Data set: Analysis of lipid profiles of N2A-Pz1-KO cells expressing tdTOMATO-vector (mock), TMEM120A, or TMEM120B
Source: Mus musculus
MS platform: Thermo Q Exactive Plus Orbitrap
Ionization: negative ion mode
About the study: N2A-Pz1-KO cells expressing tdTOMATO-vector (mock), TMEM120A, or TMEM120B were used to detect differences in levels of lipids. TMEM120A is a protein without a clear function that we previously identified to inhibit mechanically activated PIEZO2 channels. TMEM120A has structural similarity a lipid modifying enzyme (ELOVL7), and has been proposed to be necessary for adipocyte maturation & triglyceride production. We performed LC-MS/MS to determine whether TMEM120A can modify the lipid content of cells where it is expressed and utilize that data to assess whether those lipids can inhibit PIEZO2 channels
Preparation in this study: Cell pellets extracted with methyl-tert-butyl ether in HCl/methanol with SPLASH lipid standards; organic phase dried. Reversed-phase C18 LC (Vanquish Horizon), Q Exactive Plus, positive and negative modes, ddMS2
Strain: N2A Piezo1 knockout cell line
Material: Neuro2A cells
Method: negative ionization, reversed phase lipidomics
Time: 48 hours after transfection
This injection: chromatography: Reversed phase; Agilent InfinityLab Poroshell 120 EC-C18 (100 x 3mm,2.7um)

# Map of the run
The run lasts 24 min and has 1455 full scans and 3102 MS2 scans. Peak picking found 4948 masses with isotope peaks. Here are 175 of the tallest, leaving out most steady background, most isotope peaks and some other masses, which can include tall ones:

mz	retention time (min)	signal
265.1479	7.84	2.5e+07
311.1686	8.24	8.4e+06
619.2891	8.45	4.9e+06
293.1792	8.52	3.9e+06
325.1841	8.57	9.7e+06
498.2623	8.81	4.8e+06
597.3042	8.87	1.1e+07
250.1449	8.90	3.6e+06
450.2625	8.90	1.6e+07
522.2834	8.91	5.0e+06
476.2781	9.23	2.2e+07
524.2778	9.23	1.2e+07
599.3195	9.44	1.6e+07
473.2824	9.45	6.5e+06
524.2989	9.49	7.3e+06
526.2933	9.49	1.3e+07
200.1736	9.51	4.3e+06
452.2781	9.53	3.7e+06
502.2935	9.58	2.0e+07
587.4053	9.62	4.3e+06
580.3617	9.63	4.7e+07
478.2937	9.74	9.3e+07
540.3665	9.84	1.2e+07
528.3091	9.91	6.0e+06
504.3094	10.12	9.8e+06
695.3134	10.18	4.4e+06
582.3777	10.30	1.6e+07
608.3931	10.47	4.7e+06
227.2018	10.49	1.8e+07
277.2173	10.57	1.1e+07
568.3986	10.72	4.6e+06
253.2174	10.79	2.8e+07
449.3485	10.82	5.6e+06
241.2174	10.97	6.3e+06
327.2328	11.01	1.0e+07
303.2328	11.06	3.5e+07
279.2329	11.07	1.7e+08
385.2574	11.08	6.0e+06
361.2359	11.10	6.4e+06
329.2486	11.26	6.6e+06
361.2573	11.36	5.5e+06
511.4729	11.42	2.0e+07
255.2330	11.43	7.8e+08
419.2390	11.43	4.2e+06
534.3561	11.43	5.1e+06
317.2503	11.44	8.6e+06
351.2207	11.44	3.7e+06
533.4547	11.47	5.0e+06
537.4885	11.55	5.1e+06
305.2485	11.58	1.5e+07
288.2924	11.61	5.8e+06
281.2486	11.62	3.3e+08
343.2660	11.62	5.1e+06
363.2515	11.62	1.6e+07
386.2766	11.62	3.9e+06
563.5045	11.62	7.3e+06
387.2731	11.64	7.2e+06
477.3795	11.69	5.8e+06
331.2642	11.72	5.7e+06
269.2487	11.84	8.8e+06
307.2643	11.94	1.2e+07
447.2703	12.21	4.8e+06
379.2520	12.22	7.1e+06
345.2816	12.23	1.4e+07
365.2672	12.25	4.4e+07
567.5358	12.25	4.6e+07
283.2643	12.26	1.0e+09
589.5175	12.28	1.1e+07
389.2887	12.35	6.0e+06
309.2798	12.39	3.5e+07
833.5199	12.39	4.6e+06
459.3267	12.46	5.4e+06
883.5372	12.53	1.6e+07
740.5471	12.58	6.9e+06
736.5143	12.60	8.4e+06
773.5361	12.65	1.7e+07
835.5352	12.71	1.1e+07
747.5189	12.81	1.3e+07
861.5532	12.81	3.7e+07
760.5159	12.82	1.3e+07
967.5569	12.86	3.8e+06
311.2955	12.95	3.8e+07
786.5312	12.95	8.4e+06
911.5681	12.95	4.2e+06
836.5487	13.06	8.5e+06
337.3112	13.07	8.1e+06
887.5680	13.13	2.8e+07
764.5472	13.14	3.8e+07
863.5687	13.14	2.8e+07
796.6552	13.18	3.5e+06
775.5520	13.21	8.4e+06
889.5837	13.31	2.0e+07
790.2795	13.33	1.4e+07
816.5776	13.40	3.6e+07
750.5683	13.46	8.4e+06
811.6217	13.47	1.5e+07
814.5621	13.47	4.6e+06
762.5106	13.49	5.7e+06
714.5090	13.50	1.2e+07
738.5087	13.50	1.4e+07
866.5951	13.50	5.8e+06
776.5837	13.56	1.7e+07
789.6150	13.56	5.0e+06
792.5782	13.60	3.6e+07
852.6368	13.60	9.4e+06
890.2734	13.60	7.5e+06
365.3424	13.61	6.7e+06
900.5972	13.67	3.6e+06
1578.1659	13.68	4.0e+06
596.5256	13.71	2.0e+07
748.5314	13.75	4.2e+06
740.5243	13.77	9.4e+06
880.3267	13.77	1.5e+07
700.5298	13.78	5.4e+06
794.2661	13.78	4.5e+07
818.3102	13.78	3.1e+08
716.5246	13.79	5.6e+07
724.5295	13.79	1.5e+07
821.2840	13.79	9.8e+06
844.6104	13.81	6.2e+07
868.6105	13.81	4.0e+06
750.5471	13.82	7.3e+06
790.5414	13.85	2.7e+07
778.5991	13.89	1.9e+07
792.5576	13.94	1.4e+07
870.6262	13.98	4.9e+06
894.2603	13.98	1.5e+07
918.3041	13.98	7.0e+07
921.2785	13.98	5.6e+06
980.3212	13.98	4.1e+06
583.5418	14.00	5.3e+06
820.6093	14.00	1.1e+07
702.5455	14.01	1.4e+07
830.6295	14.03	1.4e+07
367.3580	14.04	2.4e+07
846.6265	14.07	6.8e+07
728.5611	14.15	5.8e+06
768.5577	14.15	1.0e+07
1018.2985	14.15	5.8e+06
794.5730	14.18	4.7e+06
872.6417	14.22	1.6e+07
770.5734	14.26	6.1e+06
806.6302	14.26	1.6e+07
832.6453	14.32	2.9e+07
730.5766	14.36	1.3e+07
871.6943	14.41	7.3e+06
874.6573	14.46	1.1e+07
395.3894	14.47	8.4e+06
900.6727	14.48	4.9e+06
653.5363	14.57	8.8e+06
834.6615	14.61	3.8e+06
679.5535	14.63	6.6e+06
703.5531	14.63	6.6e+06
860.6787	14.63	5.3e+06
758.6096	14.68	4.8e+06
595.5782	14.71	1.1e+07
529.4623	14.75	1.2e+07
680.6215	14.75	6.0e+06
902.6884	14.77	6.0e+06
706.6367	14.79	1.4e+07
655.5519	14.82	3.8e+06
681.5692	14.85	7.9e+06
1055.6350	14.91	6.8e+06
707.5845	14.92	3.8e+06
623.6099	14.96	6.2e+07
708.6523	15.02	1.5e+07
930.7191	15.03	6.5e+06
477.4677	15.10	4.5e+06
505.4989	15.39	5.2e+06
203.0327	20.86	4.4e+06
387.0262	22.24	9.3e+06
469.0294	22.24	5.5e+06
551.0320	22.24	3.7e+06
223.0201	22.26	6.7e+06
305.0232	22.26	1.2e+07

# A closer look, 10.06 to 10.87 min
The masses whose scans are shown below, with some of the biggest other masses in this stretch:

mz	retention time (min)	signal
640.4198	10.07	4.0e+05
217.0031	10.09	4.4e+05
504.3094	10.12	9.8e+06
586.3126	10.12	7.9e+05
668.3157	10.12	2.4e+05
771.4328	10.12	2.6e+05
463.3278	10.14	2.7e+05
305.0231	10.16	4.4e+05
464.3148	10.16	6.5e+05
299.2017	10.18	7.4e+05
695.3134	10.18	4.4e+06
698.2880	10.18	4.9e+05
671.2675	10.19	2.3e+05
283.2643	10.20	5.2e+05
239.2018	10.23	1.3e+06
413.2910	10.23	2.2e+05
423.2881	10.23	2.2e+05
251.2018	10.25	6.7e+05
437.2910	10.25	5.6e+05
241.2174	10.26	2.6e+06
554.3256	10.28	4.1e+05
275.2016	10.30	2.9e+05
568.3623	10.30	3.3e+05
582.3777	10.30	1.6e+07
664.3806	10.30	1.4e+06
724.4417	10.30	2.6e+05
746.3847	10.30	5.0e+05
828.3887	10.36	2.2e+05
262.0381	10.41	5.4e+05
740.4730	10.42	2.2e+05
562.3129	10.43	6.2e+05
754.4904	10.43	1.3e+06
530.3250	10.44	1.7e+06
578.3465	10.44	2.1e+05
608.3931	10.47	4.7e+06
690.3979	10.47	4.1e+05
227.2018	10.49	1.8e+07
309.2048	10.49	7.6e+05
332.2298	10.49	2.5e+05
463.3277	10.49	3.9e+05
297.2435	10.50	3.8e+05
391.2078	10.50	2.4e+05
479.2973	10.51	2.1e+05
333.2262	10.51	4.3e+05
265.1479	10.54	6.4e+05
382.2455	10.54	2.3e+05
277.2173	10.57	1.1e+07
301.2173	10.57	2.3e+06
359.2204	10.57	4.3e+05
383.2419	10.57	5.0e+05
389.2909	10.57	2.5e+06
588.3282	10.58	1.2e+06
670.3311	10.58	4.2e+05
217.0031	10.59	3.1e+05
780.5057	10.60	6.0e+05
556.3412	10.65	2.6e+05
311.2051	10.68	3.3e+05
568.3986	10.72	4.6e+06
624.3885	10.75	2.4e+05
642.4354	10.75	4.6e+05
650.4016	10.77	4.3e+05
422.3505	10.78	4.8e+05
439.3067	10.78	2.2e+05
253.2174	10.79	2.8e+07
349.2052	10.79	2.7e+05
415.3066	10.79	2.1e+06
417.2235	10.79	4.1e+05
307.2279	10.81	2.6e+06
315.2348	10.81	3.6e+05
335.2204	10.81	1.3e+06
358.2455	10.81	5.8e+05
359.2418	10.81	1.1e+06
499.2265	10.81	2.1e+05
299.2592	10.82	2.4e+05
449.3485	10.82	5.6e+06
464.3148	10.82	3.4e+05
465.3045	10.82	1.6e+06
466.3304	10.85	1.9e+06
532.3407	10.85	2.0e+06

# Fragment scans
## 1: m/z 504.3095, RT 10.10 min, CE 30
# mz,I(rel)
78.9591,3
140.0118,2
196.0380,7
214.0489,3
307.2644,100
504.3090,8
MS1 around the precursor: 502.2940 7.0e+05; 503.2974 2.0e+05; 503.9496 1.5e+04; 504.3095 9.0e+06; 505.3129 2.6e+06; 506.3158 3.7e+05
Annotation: [M-H]- of LPE 20:2, C25H48NO7P (rule-based lipid annotation). The chain is known only by its carbons and double bonds.
Annotated peaks: 196.0380 = C5H11NO5P- | 307.2644 = C20H35O2- | 504.3090 = precursor

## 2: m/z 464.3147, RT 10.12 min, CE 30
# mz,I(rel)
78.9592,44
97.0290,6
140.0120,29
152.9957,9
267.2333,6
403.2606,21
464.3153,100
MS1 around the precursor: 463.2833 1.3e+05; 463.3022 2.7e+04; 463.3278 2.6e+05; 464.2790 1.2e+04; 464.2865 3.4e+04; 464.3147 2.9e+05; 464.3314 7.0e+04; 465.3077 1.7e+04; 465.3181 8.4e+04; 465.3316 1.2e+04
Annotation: Probably LPE O-18:1, C23H48NO6P, as [M-H]-.
Annotated peaks: 78.9592 = O3P- | 97.0290 = C5H5O2- | 140.0120 = C2H7NO4P- | 152.9957 = C3H6O5P- | 267.2333 = C17H31O2- | 403.2606 = C21H40O5P- | 464.3153 = precursor

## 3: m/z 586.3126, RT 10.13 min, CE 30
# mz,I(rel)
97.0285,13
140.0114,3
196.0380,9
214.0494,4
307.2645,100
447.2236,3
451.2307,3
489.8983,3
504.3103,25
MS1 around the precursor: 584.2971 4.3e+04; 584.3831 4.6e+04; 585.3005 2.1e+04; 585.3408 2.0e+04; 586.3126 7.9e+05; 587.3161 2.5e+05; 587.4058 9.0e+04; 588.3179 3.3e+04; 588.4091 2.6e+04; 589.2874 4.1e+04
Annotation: Elutes with scan 1, and the two masses fit one molecule, C25H48NO7P, as [M-H]- there and [M-H+CH3COONa]- here. Without that clue: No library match. Candidate ion formulas, none certain: C29H49NO9P- 0.29.

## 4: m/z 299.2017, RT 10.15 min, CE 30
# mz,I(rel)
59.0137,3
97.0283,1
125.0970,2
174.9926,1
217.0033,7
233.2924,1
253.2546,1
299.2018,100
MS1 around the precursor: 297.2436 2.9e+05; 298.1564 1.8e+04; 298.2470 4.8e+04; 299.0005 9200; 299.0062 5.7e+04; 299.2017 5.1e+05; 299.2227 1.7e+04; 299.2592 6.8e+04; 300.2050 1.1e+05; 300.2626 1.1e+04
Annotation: Tentative composition C20H27O2-.

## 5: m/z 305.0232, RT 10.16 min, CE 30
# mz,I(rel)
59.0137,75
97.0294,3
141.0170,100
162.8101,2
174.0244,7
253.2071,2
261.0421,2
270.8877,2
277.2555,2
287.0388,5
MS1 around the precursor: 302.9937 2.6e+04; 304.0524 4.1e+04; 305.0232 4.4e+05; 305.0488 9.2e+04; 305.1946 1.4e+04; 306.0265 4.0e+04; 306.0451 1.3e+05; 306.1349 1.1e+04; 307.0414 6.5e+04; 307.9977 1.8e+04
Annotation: Probably not a sample metabolite as such: salt cluster ion, C8H12O8Na3-.

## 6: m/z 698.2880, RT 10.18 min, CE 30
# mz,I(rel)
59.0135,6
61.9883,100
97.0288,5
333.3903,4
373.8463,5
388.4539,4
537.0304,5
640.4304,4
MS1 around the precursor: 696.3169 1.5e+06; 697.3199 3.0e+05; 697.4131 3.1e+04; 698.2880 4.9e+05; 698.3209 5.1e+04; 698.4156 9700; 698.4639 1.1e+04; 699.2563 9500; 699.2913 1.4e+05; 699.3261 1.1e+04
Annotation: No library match. Candidate ion formulas, none certain: C29H48NO18- 0.28. Small ions: 59.0135 C2H3O2-.

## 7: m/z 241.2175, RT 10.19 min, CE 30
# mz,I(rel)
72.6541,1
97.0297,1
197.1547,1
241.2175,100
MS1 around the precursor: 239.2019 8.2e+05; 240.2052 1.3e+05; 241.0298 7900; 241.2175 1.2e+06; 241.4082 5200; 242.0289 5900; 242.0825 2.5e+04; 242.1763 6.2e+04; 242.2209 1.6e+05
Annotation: Ion formula C15H29O2-; adduct and structure open.

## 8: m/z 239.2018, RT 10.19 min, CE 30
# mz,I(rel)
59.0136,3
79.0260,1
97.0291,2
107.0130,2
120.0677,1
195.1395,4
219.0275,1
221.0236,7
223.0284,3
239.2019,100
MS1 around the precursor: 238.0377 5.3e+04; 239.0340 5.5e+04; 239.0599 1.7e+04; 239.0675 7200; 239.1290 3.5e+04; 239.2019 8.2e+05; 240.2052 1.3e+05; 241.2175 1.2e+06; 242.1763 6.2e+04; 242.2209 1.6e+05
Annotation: Likely formula C15H28O2 ([M-H]-, ion C15H27O2-).

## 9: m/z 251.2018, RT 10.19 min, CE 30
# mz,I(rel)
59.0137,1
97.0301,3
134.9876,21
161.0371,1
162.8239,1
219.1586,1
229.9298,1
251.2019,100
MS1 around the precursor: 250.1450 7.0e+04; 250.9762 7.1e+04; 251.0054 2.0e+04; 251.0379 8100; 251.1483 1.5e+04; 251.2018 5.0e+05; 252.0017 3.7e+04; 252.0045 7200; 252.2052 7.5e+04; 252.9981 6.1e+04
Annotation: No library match. Formula: undetermined. Small ions: 97.0301 C5H5O2-, 59.0137 C2H3O2-.

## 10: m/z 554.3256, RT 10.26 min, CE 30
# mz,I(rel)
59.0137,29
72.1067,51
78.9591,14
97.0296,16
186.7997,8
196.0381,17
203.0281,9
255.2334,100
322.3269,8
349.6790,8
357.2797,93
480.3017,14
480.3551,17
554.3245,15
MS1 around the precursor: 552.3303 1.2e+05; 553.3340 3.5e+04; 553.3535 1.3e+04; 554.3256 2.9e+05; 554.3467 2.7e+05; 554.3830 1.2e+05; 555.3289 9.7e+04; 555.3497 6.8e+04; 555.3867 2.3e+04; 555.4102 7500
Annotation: Probably LPE 24:5, C29H50NO7P, as [M-H]-. The spectrum may be mixed.
Annotated peaks: 59.0137 = C2H3O2- | 78.9591 = O3P- | 97.0296 = C5H5O2- | 196.0381 = C5H11NO5P- | 255.2334 = C16H31O2- | 357.2797 = C24H37O2- | 480.3017 = C27H45O5P-• | 554.3245 = precursor

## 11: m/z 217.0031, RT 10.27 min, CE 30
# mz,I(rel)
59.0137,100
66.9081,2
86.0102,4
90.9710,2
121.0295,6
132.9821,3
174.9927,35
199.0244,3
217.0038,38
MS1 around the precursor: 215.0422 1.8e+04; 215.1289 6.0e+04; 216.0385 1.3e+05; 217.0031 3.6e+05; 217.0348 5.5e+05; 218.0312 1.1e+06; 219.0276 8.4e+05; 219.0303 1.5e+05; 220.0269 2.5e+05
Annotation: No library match. Candidate ion formulas, none certain: C6H6N2O5P- 0.13. Neutral losses: C2H2O to 174.9927. Small ions: 59.0137 C2H3O2-. The spectrum may be mixed.

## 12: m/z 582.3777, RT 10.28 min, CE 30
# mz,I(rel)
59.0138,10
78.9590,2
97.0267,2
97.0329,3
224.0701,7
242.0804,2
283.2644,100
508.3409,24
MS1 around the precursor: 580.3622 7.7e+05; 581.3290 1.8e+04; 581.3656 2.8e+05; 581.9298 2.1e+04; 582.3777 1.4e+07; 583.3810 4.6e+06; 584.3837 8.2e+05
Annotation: C26H54NO7P, seen as [M+CH3COO]-: LPC 18:0. Compound class: lysophosphatidylcholine.
Annotated peaks: 78.9590 = O3P- | 224.0701 = C7H15NO5P- | 242.0804 = C7H17NO6P- | 283.2644 = C18H35O2- | 508.3409 = C25H51NO7P-

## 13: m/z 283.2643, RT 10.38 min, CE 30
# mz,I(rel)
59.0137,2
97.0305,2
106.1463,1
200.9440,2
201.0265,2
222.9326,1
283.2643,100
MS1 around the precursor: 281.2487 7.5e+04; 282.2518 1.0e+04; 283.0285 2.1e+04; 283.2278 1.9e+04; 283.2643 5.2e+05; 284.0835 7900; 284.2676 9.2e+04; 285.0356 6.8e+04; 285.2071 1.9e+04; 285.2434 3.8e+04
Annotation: Ion formula C18H35O2-; adduct and structure open.

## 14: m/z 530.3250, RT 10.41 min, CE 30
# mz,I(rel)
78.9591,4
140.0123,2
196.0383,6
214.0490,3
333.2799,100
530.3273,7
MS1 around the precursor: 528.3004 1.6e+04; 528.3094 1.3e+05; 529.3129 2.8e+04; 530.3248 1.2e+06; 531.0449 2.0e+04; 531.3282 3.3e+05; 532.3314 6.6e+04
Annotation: LPE 22:3, C27H50NO7P, [M-H]-; lysophosphatidylethanolamine by its class-specific fragments.
Annotated peaks: 196.0383 = C5H11NO5P- | 333.2799 = C22H37O2- | 530.3273 = precursor

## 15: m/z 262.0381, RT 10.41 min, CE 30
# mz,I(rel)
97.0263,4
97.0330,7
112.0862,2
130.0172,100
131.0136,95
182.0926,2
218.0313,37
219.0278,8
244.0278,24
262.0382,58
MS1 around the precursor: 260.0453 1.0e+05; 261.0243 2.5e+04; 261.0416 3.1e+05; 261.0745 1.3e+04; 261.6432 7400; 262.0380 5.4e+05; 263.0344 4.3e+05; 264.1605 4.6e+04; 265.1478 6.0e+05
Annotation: Reads as metal adduct ion.

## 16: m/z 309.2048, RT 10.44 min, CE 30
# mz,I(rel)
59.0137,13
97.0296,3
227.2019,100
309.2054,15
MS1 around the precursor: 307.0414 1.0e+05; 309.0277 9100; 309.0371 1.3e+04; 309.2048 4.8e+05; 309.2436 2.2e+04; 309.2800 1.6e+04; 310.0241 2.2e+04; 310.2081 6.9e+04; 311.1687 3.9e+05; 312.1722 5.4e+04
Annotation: Tentative composition C16H30NaO4-. Another ion of the same compound would help confirm this.
Annotated peaks: 59.0137 = C2H3O2- | 227.2019 = C14H27O2- | 309.2054 = precursor

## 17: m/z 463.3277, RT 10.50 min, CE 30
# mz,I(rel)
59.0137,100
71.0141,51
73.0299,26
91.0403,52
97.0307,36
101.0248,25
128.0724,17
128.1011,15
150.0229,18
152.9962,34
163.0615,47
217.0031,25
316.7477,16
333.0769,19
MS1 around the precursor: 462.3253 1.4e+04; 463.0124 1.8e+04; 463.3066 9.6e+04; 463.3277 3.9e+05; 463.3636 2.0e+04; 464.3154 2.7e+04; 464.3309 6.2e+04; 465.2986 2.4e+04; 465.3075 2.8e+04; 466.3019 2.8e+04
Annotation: Tentative composition C24H47O8-.
Annotated peaks: 59.0137 = C2H3O2- | 71.0141 = C3H3O2- | 73.0299 = C3H5O2- | 91.0403 = C3H7O3- | 97.0307 = C5H5O2- | 101.0248 = C4H5O3- | 163.0615 = C6H11O5-

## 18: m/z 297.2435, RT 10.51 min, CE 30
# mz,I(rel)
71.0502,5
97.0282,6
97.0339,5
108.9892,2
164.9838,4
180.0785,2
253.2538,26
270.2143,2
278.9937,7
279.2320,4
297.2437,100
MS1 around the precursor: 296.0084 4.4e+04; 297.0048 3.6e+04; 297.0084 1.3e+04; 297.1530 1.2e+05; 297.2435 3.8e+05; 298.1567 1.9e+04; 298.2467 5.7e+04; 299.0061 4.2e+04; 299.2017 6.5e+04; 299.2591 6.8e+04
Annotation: Likely formula C18H34O3 ([M-H]-, ion C18H33O3-).
Annotated peaks: 71.0502 = C4H7O- | 253.2538 = C17H33O- | 279.2320 = C18H31O2- | 297.2437 = precursor
Possible structures for C18H34O3 [M-H]- (probability): 17-Oxo-octadecanoic acid, CC(=O)CCCCCCCCCCCCCCCC(=O)O (0.16) | 12-Oxooctadecanoic acid, CCCCCCC(=O)CCCCCCCCCCC(=O)O (0.06) | 4-Oxooctadecanoic acid, CCCCCCCCCCCCCCC(=O)CCC(=O)O (0.04) | none of these (0.74)

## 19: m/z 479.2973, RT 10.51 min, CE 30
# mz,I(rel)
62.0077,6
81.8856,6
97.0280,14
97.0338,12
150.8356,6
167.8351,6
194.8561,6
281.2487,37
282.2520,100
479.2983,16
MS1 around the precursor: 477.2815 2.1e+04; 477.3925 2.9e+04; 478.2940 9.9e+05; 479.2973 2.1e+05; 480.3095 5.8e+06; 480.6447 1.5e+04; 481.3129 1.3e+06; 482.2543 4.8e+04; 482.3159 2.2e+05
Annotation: Ion formula C23H45NO7P-; adduct and structure open. What was isolated is the M+1 isotope of that ion.

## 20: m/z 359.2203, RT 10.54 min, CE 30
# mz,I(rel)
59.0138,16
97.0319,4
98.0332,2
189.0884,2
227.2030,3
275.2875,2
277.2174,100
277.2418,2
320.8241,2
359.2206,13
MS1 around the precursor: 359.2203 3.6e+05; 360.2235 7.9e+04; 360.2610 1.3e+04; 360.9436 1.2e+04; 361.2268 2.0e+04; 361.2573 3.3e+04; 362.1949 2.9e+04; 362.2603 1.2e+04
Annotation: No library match. Formula: undetermined. Small ions: 59.0138 C2H3O2-.

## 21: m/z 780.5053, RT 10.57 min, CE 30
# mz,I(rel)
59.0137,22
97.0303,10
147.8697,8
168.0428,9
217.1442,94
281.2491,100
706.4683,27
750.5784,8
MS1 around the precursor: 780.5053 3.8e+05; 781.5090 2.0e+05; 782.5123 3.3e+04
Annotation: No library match. Formula: undetermined. Small ions: 97.0303 C5H5O2-, 59.0137 C2H3O2-.

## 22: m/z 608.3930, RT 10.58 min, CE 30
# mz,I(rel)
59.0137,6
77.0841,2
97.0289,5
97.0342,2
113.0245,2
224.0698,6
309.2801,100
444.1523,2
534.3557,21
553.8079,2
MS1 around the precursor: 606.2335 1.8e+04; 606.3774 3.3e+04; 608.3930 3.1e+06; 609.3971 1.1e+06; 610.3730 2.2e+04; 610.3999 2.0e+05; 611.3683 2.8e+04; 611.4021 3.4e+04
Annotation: A weak lead: LPC 20:1 or its isomer PC O-20:1, C28H56NO7P, [M+CH3COO]-.
Annotated peaks: 59.0137 = C2H3O2- | 97.0289 = C5H5O2- | 224.0698 = C7H15NO5P- | 309.2801 = C20H37O2- | 534.3557 = C27H53NO7P-

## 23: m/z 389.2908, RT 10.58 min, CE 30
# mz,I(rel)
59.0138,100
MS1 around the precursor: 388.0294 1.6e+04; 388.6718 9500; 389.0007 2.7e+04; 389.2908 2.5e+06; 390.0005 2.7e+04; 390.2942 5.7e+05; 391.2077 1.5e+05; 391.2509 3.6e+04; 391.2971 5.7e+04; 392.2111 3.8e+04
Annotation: Tentative composition C21H41O6-.
Annotated peaks: 59.0138 = C2H3O2-

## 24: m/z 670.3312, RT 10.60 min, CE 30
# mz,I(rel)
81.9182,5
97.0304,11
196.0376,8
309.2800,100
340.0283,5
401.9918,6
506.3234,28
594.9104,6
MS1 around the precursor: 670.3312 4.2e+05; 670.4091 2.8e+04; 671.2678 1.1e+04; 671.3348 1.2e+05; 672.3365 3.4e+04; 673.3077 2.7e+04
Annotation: A weak lead: LPE 24:4, C29H52NO7P, [M+CF3COO]-. Another ion of the same compound would help confirm this.
Annotated peaks: 309.2800 = C20H37O2-

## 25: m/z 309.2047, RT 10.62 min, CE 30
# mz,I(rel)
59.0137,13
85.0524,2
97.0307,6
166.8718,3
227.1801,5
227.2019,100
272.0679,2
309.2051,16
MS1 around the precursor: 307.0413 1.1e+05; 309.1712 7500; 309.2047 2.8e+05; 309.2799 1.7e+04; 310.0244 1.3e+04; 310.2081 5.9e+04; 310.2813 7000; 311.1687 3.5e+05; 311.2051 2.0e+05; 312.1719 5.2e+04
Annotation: Tentative composition C16H30NaO4-. Another ion of the same compound would help confirm this.
Annotated peaks: 59.0137 = C2H3O2- | 97.0307 = C5H5O2- | 227.2019 = C14H27O2- | 309.2051 = precursor

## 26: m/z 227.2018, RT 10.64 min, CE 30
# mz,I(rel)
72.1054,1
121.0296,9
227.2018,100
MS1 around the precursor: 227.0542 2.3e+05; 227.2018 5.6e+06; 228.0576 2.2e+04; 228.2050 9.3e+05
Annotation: Ion formula C14H27O2-; adduct and structure open. This scan alone may not settle the call.

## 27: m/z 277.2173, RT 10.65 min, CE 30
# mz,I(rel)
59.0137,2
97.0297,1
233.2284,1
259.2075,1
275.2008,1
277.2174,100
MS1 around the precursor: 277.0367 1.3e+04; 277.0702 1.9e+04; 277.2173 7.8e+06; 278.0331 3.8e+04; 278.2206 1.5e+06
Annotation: Ion formula C18H29O2-; adduct and structure open. Likely class: Fatty Acyls.
Annotated peaks: 59.0137 = C2H3O2- | 97.0297 = C5H5O2- | 233.2284 = C17H29- | 259.2075 = C18H27O- | 277.2174 = precursor

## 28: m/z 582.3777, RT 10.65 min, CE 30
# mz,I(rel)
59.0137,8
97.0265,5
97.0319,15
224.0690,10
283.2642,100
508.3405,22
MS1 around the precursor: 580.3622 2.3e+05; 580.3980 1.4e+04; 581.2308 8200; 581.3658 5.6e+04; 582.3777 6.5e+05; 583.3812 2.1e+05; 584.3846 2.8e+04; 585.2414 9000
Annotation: Probably LPC 18:0, C26H54NO7P, as [M+CH3COO]-.
Annotated peaks: 59.0137 = C2H3O2- | 224.0690 = C7H15NO5P- | 283.2642 = C18H35O2- | 508.3405 = C25H51NO7P-

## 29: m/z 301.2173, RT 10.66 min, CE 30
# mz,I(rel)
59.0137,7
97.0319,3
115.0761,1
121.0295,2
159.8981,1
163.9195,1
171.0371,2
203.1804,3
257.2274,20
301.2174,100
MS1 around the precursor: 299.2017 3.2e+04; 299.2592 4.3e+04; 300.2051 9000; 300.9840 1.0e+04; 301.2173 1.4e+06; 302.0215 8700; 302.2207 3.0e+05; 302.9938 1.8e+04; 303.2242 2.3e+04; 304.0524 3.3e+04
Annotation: Probably FA 20:5, C20H30O2, as [M-H]-.
Annotated peaks: 59.0137 = C2H3O2- | 115.0761 = C6H11O2- | 121.0295 = C7H5O2- | 203.1804 = C15H23- | 257.2274 = C19H29- | 301.2174 = precursor

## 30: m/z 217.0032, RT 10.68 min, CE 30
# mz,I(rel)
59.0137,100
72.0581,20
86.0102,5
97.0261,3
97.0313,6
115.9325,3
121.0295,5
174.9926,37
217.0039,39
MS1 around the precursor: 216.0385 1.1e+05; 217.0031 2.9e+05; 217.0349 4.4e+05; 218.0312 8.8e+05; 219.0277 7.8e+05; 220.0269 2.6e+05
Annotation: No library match. Candidate ion formulas, none certain: C4H11O6P2- 0.41. Neutral losses: C2H2O to 174.9926. Small ions: 59.0137 C2H3O2-. The spectrum may be mixed.

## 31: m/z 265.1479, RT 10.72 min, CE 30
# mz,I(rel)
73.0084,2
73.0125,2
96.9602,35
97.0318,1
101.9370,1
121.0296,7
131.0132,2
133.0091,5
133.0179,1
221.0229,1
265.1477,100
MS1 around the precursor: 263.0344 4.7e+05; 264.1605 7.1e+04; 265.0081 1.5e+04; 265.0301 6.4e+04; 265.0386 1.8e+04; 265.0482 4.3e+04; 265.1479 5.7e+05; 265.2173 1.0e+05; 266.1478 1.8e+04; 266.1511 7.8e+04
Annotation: Likely Dodecyl sulfate, CCCCCCCCCCCCOS(=O)(=O)O or a close isomer (C12H26O4S, [M-H]-). Likely class: Organic sulfuric acids and derivatives.
Annotated peaks: 73.0125 = C3H5S- | 96.9602 = HO4S- | 265.1477 = precursor

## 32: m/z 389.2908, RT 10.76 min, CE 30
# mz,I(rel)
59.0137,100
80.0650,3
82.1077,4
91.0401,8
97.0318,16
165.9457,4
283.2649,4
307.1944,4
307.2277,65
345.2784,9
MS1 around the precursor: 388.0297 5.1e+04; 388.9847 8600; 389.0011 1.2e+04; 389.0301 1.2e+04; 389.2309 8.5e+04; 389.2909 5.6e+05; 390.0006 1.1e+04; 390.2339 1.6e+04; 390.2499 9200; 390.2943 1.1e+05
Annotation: Tentative composition C21H41O6-.
Annotated peaks: 59.0137 = C2H3O2- | 91.0401 = C3H7O3- | 283.2649 = C18H35O2- | 307.2277 = C19H31O3-

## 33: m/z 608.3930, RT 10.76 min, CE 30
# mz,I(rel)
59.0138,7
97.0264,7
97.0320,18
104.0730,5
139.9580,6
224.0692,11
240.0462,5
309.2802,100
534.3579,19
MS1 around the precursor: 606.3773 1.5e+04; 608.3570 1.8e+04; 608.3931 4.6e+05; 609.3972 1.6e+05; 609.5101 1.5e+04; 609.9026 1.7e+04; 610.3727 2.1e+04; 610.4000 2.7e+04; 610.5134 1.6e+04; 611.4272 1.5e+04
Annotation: A weak lead: LPC 20:1 or its isomer PC O-20:1, C28H56NO7P, [M+CH3COO]-.
Annotated peaks: 59.0138 = C2H3O2- | 224.0692 = C7H15NO5P- | 309.2802 = C20H37O2- | 534.3579 = C27H53NO7P-

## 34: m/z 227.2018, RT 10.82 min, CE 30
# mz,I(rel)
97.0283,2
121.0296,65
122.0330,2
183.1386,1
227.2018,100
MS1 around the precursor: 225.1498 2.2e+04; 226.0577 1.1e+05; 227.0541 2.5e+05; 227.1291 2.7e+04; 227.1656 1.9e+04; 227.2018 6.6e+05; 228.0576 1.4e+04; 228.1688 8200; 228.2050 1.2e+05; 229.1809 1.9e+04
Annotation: Likely formula C14H28O2 ([M-H]-, ion C14H27O2-).

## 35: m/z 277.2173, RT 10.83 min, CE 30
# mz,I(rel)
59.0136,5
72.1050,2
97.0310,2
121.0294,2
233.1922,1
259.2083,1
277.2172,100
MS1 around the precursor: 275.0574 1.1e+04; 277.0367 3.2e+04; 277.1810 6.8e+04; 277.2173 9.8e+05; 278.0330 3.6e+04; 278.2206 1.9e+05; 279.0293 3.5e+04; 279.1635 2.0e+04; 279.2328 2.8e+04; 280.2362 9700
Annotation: Likely formula C18H30O2 ([M-H]-, ion C18H29O2-).
Annotated peaks: 59.0136 = C2H3O2- | 121.0294 = C7H5O2- | 233.1922 = C16H25O- | 259.2083 = C18H27O- | 277.2172 = precursor

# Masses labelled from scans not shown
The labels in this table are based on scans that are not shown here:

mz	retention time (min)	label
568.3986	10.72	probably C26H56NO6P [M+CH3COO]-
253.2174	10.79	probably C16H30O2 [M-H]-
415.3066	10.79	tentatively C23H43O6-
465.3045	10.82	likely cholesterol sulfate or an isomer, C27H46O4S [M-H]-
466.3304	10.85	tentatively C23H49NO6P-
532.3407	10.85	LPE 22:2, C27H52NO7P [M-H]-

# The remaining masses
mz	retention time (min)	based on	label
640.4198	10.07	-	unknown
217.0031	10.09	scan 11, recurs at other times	unknown (perhaps background, or a peak's tail)
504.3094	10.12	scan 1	LPE 20:2, C25H48NO7P [M-H]-
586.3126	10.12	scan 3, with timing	probably [M-H+CH3COONa]- of the molecule that gives 504.3094 (LPE 20:2)
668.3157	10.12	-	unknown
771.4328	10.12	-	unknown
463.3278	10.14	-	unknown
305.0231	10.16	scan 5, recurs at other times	probably a salt cluster ion (perhaps background, or a peak's tail)
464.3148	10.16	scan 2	likely LPE O-18:1, C23H48NO6P [M-H]-
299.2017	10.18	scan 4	tentatively C20H27O2-
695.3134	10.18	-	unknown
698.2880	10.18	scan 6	unknown
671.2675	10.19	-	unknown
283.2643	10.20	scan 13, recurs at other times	probably C18H35O2- (perhaps background, or a peak's tail)
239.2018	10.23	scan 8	probably C15H28O2 [M-H]-
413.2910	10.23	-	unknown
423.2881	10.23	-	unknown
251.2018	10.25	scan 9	unknown
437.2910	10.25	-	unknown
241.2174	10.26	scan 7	probably C15H29O2-
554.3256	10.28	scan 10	likely LPE 24:5, C29H50NO7P [M-H]- (the spectrum may be mixed)
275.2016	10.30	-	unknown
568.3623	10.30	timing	probably [M+HCOO]- of the molecule that gives 582.3777 (putatively LPC 18:0)
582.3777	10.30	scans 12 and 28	putatively LPC 18:0, C26H54NO7P [M+CH3COO]-
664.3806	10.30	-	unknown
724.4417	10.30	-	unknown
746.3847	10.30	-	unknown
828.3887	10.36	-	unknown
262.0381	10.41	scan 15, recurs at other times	probably a metal adduct ion (perhaps background, or a peak's tail)
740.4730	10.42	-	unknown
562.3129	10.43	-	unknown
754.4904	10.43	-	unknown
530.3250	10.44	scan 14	LPE 22:3, C27H50NO7P [M-H]-
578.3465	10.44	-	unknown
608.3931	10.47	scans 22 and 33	tentatively LPC 20:1 or its isomer PC O-20:1, C28H56NO7P [M+CH3COO]-
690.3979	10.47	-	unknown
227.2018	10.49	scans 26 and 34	probably C14H28O2 [M-H]-
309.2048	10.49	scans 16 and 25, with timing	probably [M-H+CH3COONa]- of the molecule that gives 227.2018 (C14H28O2)
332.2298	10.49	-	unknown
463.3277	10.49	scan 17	tentatively C24H47O8-
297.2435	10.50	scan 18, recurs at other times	probably C18H34O3 [M-H]- (perhaps background, or a peak's tail)
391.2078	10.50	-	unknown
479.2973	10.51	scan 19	perhaps an isotope peak of C23H45NO7P-
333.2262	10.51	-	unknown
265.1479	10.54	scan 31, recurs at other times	likely Dodecyl sulfate or an isomer, C12H26O4S [M-H]-, usually a lab contaminant (perhaps background, or a peak's tail)
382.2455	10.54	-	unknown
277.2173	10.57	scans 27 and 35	probably C18H30O2 [M-H]-
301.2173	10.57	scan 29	likely FA 20:5, C20H30O2 [M-H]-
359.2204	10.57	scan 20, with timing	probably [M-H+CH3COONa]- of the molecule that gives 277.2173 (C18H30O2)
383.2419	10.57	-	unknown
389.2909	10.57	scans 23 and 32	tentatively C21H41O6-
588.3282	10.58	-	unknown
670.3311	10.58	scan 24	tentatively LPE 24:4, C29H52NO7P [M+CF3COO]-
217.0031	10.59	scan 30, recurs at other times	unknown (perhaps background, or a peak's tail)
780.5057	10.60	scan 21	unknown
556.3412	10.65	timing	probably [M-H]- of the molecule that gives 670.3311 (tentatively LPE 24:4)
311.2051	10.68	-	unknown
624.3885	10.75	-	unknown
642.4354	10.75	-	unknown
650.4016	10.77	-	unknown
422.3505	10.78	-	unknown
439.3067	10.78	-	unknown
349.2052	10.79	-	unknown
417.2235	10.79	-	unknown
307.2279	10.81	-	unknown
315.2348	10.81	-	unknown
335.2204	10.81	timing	probably [M-H+CH3COONa]- of the molecule that gives 253.2174 (C16H30O2)
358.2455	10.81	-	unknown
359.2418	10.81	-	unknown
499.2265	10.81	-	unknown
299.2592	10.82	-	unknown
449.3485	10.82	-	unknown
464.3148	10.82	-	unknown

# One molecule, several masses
- At 10.12 min, 2 masses probably come from one molecule, LPE 20:2 (C25H48NO7P): 504.3094 [M-H]- and 586.3126 [M-H+CH3COONa]-.
- At 10.30 min, 2 masses probably come from one molecule, putatively LPC 18:0 (C26H54NO7P): 582.3777 [M+CH3COO]- and 568.3623 [M+HCOO]-.
- At 10.49 min, 2 masses probably come from one molecule, C14H28O2: 227.2018 [M-H]- and 309.2048 [M-H+CH3COONa]-.
- At 10.57 min, 2 masses probably come from one molecule, C18H30O2: 277.2173 [M-H]- and 359.2204 [M-H+CH3COONa]-.
- At 10.58 min, 2 masses probably come from one molecule, tentatively LPE 24:4 (C29H52NO7P): 670.3311 [M+CF3COO]- and 556.3412 [M-H]-.
- At 10.79 min, 2 masses probably come from one molecule, C16H30O2: 253.2174 [M-H]- and 335.2204 [M-H+CH3COONa]-.